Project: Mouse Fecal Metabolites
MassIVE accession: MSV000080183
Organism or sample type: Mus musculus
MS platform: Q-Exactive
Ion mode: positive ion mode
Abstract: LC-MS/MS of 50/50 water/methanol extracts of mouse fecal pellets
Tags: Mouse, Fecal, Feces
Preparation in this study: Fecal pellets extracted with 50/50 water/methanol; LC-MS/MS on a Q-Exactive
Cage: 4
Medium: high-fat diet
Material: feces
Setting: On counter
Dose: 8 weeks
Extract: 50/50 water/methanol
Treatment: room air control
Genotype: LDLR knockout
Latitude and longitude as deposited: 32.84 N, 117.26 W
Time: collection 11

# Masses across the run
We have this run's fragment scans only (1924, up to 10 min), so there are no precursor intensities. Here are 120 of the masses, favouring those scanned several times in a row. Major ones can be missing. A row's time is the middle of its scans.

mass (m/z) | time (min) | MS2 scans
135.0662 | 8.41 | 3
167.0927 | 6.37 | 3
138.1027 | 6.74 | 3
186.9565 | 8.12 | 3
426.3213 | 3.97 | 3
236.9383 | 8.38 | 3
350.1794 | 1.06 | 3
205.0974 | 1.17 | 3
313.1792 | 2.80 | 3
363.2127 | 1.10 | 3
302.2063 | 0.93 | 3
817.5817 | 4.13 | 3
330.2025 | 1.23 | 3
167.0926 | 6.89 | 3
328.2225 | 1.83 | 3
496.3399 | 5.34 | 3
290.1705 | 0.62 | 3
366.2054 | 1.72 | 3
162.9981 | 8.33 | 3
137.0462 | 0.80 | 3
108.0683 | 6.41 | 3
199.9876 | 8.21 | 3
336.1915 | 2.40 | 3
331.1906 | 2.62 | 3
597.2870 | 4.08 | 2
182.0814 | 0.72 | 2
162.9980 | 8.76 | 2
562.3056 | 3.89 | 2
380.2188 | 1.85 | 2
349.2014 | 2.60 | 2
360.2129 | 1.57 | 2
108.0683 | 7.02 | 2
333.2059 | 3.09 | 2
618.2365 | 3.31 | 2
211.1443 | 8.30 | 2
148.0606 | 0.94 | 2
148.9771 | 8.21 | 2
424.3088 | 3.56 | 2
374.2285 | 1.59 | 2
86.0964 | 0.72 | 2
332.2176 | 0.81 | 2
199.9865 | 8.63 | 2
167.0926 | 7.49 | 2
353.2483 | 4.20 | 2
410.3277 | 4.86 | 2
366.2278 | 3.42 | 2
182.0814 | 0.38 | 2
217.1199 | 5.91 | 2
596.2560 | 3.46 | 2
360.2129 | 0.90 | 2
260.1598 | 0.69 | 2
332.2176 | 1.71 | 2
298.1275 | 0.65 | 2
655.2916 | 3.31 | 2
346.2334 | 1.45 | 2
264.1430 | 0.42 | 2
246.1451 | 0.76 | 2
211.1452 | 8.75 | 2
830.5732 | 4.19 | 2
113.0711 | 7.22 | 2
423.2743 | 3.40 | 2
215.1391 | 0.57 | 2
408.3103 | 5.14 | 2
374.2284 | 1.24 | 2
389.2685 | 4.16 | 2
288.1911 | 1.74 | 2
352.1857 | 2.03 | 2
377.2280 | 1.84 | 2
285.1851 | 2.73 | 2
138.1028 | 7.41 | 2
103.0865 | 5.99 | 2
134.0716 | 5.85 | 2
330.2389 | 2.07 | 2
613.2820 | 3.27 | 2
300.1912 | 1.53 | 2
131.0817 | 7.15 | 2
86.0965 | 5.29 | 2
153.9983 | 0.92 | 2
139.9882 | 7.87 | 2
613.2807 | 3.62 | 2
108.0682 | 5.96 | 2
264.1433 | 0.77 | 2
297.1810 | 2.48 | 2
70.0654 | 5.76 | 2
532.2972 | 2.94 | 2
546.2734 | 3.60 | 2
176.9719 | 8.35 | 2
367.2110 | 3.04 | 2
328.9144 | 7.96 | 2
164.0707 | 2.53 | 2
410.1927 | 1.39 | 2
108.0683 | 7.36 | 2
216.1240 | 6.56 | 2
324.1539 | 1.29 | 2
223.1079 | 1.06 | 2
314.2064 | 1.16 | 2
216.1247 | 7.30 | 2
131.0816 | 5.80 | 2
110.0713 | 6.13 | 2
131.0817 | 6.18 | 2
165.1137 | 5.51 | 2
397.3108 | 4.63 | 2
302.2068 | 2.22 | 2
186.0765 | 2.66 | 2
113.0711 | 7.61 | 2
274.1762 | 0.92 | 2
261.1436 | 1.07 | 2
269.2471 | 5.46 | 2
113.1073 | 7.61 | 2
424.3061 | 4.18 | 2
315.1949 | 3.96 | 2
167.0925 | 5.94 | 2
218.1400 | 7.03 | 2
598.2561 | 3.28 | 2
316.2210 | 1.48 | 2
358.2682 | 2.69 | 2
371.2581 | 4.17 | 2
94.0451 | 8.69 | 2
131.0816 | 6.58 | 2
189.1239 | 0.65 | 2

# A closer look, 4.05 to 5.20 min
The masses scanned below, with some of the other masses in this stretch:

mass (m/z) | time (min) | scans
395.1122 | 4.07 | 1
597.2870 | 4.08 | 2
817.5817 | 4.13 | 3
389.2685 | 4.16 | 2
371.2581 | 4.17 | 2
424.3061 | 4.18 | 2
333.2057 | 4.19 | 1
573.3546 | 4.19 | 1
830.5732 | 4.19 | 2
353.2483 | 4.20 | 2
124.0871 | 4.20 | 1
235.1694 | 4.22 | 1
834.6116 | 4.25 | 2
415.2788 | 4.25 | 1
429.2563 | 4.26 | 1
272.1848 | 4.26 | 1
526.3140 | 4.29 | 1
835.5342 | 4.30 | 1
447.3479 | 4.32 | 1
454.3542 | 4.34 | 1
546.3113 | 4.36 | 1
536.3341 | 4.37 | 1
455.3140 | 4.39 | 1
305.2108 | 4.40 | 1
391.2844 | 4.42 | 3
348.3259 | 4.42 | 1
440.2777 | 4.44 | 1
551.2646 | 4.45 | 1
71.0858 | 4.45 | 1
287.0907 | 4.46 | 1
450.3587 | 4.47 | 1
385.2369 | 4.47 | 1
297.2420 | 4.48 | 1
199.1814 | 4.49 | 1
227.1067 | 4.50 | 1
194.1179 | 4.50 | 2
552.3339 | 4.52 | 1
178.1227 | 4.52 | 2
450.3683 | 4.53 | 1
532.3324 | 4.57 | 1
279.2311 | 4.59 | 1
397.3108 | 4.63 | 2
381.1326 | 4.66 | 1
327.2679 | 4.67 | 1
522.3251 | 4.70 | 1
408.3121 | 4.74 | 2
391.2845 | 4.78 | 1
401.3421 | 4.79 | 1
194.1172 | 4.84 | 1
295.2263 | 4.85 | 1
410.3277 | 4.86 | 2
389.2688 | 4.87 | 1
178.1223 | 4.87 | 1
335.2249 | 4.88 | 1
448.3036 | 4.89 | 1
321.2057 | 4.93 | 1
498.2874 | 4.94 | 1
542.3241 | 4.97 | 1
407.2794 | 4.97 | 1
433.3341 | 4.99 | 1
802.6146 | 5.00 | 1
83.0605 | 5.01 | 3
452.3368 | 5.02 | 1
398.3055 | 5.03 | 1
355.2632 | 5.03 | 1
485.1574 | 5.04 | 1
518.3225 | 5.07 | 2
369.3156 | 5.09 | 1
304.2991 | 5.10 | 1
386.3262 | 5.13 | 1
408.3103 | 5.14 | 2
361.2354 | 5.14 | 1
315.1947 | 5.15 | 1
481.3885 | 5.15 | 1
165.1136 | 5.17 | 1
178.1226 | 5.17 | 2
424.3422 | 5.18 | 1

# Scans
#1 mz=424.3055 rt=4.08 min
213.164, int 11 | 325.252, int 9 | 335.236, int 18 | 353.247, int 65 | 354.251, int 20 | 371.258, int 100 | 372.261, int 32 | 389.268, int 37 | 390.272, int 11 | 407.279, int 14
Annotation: Precursor loses NH3 to 407.279, H2O + NH3 to 389.268. Assigned product ions: 389.268 C24H37O4+, 371.258 C24H35O3+, 353.247 C24H33O2+, 335.236 C24H31O+. [M+NH4]+ of C24H38O5; probably 3-alpha-7-beta-12-keto, CC(CCC(=O)O)C1CCC2C3C(O)CC4CC(O)CCC4(C)C3CC(=O)C12C or a near isomer. (p = 0.84). Class: Steroids and steroid derivatives.
Ranked candidates for C24H38O5 [M+NH4]+: 3-alpha-7-beta-12-keto, CC(CCC(=O)O)C1CCC2C3C(O)CC4CC(O)CCC4(C)C3CC(=O)C12C, p=0.46 | CC(CCC(=O)O)C1CCC2C3C(=O)C(O)C4CC(O)CCC4(C)C3CCC12C, p=0.05 | 3alpha,12beta-Dihydroxy-11-oxo-5beta-cholan-24-oic Acid, CC(CCC(=O)O)C1CCC2C3CCC4CC(O)CCC4(C)C3C(=O)C(O)C12C, p=0.04 | CC(CCC(=O)O)C1CCC2C3OC(=O)CC4CC(O)CCC4(C)C3CCC12C, p=0.03 | CC(CCC(=O)O)C1CC(=O)C2C3CCC4CC(O)CCC4(C)C3CC(O)C12C, p=0.03 | something else, p=0.39

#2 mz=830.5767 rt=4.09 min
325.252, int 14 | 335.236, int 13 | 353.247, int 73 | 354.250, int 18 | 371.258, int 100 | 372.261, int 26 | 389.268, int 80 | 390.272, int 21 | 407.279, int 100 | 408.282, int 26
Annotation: Comes out with scan 1, and together they fit one molecule, C24H38O5, as [M+NH4]+ there and [2M+NH4]+ here. Without that clue: [2M+NH4]+ of C24H38O5; probably 3-Dehydrocholic acid, CC(CCC(=O)O)C1CCC2C3C(O)CC4CC(=O)CCC4(C)C3CC(O)C12C or a near isomer. (p = 0.77) Class: Steroids and steroid derivatives. This ion alone may not settle the call.

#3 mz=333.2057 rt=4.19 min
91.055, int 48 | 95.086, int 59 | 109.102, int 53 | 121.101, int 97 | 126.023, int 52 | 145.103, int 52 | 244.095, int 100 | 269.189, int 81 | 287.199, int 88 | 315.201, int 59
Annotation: Precursor loses CH2O2 to 287.199, CH2O2 + H2O to 269.189. By mass alone: 121.101 C9H13+, 109.102 C8H13+, 95.086 C7H11+, 91.055 C7H7+. Formula: undetermined. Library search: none.

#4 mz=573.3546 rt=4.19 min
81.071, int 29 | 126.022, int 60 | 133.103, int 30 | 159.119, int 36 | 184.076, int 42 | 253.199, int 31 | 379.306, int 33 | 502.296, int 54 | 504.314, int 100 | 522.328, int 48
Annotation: By mass alone: 81.071 C6H9+. Formula: undetermined. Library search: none.

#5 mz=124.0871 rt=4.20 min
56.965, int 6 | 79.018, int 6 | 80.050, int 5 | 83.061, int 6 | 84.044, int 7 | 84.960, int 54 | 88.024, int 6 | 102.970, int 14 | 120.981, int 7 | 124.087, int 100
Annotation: Ion formula probably C6H10N3+. The call may need more than this one scan.

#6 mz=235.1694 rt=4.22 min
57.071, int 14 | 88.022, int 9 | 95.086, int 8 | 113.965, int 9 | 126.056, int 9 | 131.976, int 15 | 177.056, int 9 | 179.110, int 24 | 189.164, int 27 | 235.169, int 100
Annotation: Precursor loses CH2O2 to 189.164. Fragment formulas: 189.164 C14H21+, 95.086 C7H11+, 57.071 C4H9+. The ion is C15H23O2+.

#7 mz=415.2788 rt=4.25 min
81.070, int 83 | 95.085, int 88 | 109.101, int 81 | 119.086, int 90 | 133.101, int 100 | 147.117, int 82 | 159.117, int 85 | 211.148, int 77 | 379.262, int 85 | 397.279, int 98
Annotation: Ion formula probably C24H40NaO4+. This scan alone may not settle the call. (p = 0.75)

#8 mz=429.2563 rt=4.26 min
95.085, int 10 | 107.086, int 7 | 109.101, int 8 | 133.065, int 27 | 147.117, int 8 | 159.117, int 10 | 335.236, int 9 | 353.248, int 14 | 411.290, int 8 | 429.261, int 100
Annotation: By mass alone: 159.117 C12H15+, 147.117 C11H15+, 109.101 C8H13+, 107.086 C8H11+, 95.085 C7H11+. Formula: undetermined. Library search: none.

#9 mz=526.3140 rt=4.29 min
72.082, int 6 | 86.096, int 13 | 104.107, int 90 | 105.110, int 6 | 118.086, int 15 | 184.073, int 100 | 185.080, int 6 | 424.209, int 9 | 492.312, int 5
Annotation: Assigned product ions: 184.073 C5H15NO4P+, 118.086 C5H12NO2+, 104.107 C5H14NO+. Tentatively the lipid PC 16:0;O (C24H48NO9P, [M+H]+). (p = 0.91)

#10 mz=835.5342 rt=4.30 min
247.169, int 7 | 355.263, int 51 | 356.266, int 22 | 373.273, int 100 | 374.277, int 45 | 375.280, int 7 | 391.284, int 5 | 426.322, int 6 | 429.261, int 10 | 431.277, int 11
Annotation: Ion formula probably C48H76NaO10+. This ion alone may not settle the call. (p = 0.55)

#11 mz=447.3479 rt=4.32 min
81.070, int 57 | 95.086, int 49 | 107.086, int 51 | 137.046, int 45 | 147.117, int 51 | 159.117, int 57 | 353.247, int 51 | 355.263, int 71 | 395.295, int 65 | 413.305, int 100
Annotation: Ion formula probably C28H47O4+. This scan alone may not settle the call. (p = 0.88)

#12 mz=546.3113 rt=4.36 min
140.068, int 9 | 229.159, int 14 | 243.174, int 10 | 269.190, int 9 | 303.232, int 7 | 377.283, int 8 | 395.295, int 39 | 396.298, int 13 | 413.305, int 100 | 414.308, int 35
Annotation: Ion formula probably C27H48NO8S+.

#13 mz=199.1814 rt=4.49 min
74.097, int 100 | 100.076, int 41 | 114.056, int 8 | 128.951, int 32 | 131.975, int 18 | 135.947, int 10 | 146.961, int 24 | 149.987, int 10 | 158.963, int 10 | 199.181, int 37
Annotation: Peaks explained: 100.076 C5H10NO+, 74.097 C4H12N+. Ion C11H23N2O+, likely [M+H]+ of C11H22N2O; structure open. (p = 0.93). Class: Organic carbonic acids and derivatives.
Ranked candidates for C11H22N2O [M+H]+: 3-cyclohexyl-1,1-diethylurea, CCN(CC)C(=O)NC1CCCCC1, p=0.22 | something else, p=0.78

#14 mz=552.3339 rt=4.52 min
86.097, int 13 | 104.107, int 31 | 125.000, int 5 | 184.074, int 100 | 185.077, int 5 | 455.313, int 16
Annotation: Assigned product ions: 455.313 C22H48O7P+, 184.074 C5H15NO4P+, 125.000 C2H6O4P+, 104.107 C5H14NO+, 86.097 C5H12N+. Tentatively the lipid LPC 18:2;O2 (C26H50NO9P, [M+H]+). (p = 0.89)

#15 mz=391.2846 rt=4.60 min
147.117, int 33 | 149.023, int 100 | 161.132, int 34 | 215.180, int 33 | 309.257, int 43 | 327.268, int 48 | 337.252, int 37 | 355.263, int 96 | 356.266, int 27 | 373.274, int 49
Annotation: Assigned ions: 355.263 C24H35O2+, 149.023 C8H5O3+. The ion is C24H39O4+. (p = 1.00) Class: Steroids and steroid derivatives.

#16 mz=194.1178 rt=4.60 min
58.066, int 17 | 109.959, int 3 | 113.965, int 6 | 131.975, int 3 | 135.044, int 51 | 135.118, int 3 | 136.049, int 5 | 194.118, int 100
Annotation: The ion is C11H16NO2+. (p = 1.00)

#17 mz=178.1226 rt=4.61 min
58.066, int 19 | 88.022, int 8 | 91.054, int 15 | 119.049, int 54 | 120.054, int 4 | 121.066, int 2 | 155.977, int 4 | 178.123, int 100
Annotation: Assigned ions: 121.066 C8H9O+, 119.049 C8H7O+, 91.054 C7H7+, 58.066 C3H8N+. The ion is C11H16NO+. (p = 1.00).
Ranked candidates for C11H16NO [M]+: (3-formylphenyl)methyl-trimethylazanium, C[N+](C)(C)Cc1cccc(C=O)c1, p=0.28 | (2-formylphenyl)methyl-trimethylazanium, C[N+](C)(C)Cc1ccccc1C=O, p=0.27 | trimethyl(phenacyl)azanium, C[N+](C)(C)CC(=O)c1ccccc1, p=0.16 | (4-formylphenyl)methyl-trimethylazanium, C[N+](C)(C)Cc1ccc(C=O)cc1, p=0.04 | something else, p=0.25

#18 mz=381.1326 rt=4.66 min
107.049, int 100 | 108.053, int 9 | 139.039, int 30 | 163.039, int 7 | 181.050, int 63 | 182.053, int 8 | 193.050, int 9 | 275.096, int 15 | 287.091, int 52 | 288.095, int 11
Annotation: Peaks explained: 287.091 C16H15O5+, 181.050 C9H9O4+, 107.049 C7H7O+. Ion C22H21O6+, likely [M+H]+ of C22H20O6; structure open. (p = 0.97). Class: Diarylheptanoids.
Ranked candidates for C22H20O6 [M+H]+: O=C(CCc1ccc(O)cc1)c1c(O)cc(O)c(Cc2ccccc2O)c1O (in silico), p=0.17 | CC(=O)c1c(O)c(Cc2ccccc2O)c(O)c(Cc2ccccc2O)c1O, p=0.04 | something else, p=0.79

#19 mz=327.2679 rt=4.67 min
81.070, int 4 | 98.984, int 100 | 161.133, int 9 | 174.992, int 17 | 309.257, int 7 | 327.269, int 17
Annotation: The ion is C23H35O+. This scan alone may not settle the call. Some main peaks are unassigned, so the spectrum may be mixed.

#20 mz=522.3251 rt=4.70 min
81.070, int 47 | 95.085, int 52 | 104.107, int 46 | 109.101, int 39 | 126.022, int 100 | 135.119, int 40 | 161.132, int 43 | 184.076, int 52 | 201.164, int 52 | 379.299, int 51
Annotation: Assigned product ions: 201.164 C15H21+, 126.022 C2H8NO3S+, 95.085 C7H11+. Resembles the [M+H-2H2O]+ spectrum of Taurochenodeoxycholic acid (CC(CCC(=O)NCCS(=O)(=O)O)C1CCC2C3C(O)CC4CC(O)CCC4(C)C3CCC12C, m/z 464.2829); the precursor differs by +C3H6O. Ion formula C29H48NO5S+. Treat the relationship as a lead only.

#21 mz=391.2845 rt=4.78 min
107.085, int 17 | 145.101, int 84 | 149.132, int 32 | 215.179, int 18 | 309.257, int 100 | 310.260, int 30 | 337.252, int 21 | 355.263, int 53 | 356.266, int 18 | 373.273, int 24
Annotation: Neutral losses: H2O (water) to 373.273, H4O2 (two waters) to 355.263. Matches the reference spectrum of 12-Ketolithocholic acid. Formula C24H38O4, ion [M+H]+, structure C1CC2C(CC(=O)C3(C)C(C(C)CCC(=O)O)CCC23)C2(C)CCC(O)CC12. Compound class: Steroids and steroid derivatives.

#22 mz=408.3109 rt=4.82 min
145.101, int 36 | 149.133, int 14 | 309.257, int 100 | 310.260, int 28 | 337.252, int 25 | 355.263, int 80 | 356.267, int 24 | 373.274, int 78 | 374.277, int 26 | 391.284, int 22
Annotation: Assigned product ions: 355.263 C24H35O2+, 309.257 C23H33+. [M+NH4]+ of C24H38O4. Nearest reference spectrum 12-Ketolithocholic acid, C1C(O)CCC2(C)C1CCC1C2CC(=O)C2(C)C(C(C)CCC(=O)O)CCC12; the fit is partial, so an isomer is as likely. Compound class: Lipids and lipid-like molecules / Steroids and steroid derivatives.

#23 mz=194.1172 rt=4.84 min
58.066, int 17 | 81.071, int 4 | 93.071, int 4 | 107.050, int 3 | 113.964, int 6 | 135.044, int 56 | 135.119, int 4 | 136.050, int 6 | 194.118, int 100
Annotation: Peaks explained: 135.044 C8H7O2+, 107.050 C7H7O+, 93.071 C7H9+, 81.071 C6H9+, 58.066 C3H8N+. The ion is C11H16NO2+. (p = 1.00)

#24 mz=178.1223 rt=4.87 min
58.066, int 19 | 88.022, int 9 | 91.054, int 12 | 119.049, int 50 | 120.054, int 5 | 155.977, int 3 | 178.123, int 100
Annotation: The ion is C11H16NO+. (p = 1.00).
Ranked candidates for C11H16NO [M]+: (3-formylphenyl)methyl-trimethylazanium, C[N+](C)(C)Cc1cccc(C=O)c1, p=0.28 | (2-formylphenyl)methyl-trimethylazanium, C[N+](C)(C)Cc1ccccc1C=O, p=0.27 | trimethyl(phenacyl)azanium, C[N+](C)(C)CC(=O)c1ccccc1, p=0.16 | (4-formylphenyl)methyl-trimethylazanium, C[N+](C)(C)Cc1ccc(C=O)cc1, p=0.04 | something else, p=0.25

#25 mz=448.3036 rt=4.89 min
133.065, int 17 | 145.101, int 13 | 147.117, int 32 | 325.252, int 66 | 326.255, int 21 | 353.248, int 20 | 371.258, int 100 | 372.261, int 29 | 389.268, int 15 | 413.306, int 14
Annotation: Assigned ions: 389.268 C24H37O4+, 371.258 C24H35O3+, 353.248 C24H33O2+, 325.252 C23H33O+, 147.117 C11H15+, 133.065 C9H9O+. The ion is C26H42NO5+. (p = 0.98) Class: Steroids and steroid derivatives.

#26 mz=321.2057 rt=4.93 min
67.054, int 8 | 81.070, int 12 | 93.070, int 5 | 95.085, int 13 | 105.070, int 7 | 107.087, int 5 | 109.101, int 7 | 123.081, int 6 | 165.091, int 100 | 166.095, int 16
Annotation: Fragment formulas: 165.091 C10H13O2+, 109.101 C8H13+, 105.070 C8H9+, 95.085 C7H11+, 81.070 C6H9+, 67.054 C5H7+. Level 2: 5'-Carboxy-alpha-chromanol | C19H28O4 | [M+H]+ | Cc1c(C)c2c(c(C)c1O)CCC(C)(CCCC(C)C(=O)O)O2. Belongs to Organoheterocyclic compounds / Benzopyrans.

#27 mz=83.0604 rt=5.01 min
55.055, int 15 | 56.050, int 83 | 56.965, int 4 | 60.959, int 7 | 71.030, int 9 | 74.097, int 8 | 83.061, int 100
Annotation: Ion C4H7N2+, likely [M+H]+ of C4H6N2; structure open. (p = 0.95).
Ranked candidates for C4H6N2 [M+H]+: Fomepizole, Cc1cn[nH]c1, p=0.48 | 4-methylimidazole, Cc1cnc[nH]1, p=0.06 | something else, p=0.46

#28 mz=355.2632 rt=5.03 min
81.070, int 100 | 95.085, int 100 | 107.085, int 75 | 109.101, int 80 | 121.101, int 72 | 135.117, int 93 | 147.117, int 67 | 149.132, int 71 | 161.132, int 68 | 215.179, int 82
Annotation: Peaks explained: 215.179 C16H23+, 135.117 C10H15+, 95.085 C7H11+, 81.070 C6H9+. The ion is C24H35O2+. (p = 1.00) Class: Steroids and steroid derivatives.

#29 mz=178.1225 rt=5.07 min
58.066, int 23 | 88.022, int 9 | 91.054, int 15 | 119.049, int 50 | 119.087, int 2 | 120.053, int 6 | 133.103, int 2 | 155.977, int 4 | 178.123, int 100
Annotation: Peaks explained: 119.049 C8H7O+, 91.054 C7H7+, 58.066 C3H8N+. The ion is C11H16NO+. (p = 1.00).
Ranked candidates for C11H16NO [M]+: (3-formylphenyl)methyl-trimethylazanium, C[N+](C)(C)Cc1cccc(C=O)c1, p=0.28 | (2-formylphenyl)methyl-trimethylazanium, C[N+](C)(C)Cc1ccccc1C=O, p=0.27 | trimethyl(phenacyl)azanium, C[N+](C)(C)CC(=O)c1ccccc1, p=0.16 | (4-formylphenyl)methyl-trimethylazanium, C[N+](C)(C)Cc1ccc(C=O)cc1, p=0.04 | something else, p=0.25

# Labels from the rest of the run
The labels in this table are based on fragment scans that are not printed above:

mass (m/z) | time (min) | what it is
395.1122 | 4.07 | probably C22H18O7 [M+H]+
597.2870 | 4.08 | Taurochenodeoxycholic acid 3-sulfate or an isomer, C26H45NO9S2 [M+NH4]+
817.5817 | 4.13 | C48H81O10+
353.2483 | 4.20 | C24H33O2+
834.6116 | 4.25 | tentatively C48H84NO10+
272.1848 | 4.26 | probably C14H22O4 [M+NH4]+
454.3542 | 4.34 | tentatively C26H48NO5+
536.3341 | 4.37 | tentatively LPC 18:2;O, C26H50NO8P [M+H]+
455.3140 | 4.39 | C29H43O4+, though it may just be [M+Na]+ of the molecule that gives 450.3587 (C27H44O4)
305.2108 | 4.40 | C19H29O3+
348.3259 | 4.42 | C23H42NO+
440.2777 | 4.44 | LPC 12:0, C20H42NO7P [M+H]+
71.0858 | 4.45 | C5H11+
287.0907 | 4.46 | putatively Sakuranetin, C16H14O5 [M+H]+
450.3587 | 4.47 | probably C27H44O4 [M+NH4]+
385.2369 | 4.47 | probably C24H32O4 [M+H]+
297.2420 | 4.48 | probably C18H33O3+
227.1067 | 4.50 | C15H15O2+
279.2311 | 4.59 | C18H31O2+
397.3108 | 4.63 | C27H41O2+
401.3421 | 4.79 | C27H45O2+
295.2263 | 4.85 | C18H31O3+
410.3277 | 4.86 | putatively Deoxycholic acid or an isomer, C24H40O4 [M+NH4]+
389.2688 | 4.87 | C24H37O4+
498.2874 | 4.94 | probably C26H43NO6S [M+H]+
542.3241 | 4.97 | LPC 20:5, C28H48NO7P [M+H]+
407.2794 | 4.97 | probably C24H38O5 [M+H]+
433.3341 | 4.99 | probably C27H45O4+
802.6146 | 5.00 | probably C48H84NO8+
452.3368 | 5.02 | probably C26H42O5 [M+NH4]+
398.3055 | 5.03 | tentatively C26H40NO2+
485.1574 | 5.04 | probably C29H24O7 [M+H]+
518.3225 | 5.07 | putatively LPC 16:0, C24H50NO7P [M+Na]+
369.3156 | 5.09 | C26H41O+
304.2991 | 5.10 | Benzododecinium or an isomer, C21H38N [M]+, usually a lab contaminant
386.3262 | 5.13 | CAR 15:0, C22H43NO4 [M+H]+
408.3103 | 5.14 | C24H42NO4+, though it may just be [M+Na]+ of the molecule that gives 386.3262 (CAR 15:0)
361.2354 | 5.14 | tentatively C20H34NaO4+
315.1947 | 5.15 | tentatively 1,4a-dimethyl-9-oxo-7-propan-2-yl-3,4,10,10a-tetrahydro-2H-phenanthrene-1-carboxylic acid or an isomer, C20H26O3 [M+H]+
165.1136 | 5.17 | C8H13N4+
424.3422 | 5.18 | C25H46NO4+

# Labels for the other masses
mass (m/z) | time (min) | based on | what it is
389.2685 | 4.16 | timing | probably [M+H-H2O]+ of the molecule that gives 424.3061 (likely 3-alpha-7-beta-12-keto or an isomer)
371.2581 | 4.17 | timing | probably [M+H-2H2O]+ of the molecule that gives 424.3061 (likely 3-alpha-7-beta-12-keto or an isomer)
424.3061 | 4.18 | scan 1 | likely 3-alpha-7-beta-12-keto or an isomer, C24H38O5 [M+NH4]+
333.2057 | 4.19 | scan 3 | unknown
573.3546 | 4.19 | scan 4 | unknown
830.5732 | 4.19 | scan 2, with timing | likely 3-Dehydrocholic acid or an isomer, C24H38O5 [2M+NH4]+, though it may just be [2M+NH4]+ of the molecule that gives 424.3061 (likely 3-alpha-7-beta-12-keto or an isomer)
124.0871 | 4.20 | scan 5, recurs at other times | tentatively C6H10N3+ (perhaps background, or a peak's tail)
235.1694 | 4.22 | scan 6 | probably C15H23O2+
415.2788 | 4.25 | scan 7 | tentatively C24H40NaO4+
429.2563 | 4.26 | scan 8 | unknown
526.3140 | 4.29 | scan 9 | tentatively PC 16:0;O, C24H48NO9P [M+H]+
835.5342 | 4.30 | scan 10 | tentatively C48H76NaO10+
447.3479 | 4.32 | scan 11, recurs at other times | tentatively C28H47O4+ (perhaps background, or a peak's tail)
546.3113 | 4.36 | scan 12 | tentatively C27H48NO8S+
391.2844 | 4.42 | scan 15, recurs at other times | C24H39O4+ (perhaps background, or a peak's tail)
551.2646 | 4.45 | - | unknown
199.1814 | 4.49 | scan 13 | probably C11H22N2O [M+H]+
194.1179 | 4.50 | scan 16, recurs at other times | C11H16NO2+ (perhaps background, or a peak's tail)
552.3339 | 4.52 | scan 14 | tentatively LPC 18:2;O2, C26H50NO9P [M+H]+
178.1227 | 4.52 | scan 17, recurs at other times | C11H16NO+ (perhaps background, or a peak's tail)
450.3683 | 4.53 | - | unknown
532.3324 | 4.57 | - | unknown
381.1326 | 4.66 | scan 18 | probably C22H20O6 [M+H]+
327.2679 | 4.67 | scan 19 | probably C23H35O+ (the spectrum may be mixed)
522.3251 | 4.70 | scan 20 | C29H48NO5S+
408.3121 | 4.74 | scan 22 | tentatively 12-Ketolithocholic acid or an isomer, C24H38O4 [M+NH4]+
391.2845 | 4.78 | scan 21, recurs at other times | putatively 12-Ketolithocholic acid, C24H38O4 [M+H]+ (perhaps background, or a peak's tail)
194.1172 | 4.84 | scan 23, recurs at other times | C11H16NO2+ (perhaps background, or a peak's tail)
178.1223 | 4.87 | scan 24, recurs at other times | C11H16NO+ (perhaps background, or a peak's tail)
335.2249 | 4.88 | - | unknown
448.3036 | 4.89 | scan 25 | C26H42NO5+
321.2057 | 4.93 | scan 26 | putatively 5'-Carboxy-alpha-chromanol, C19H28O4 [M+H]+
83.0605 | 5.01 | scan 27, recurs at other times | probably C4H6N2 [M+H]+ (perhaps background, or a peak's tail)
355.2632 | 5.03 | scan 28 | C24H35O2+
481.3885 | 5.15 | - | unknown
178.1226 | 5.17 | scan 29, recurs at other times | C11H16NO+ (perhaps background, or a peak's tail)

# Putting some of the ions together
- At 4.18 min, 3 masses probably come from one molecule, likely 3-alpha-7-beta-12-keto or an isomer (C24H38O5): 424.3061 [M+NH4]+, 389.2685 [M+H-H2O]+ and 371.2581 [M+H-2H2O]+.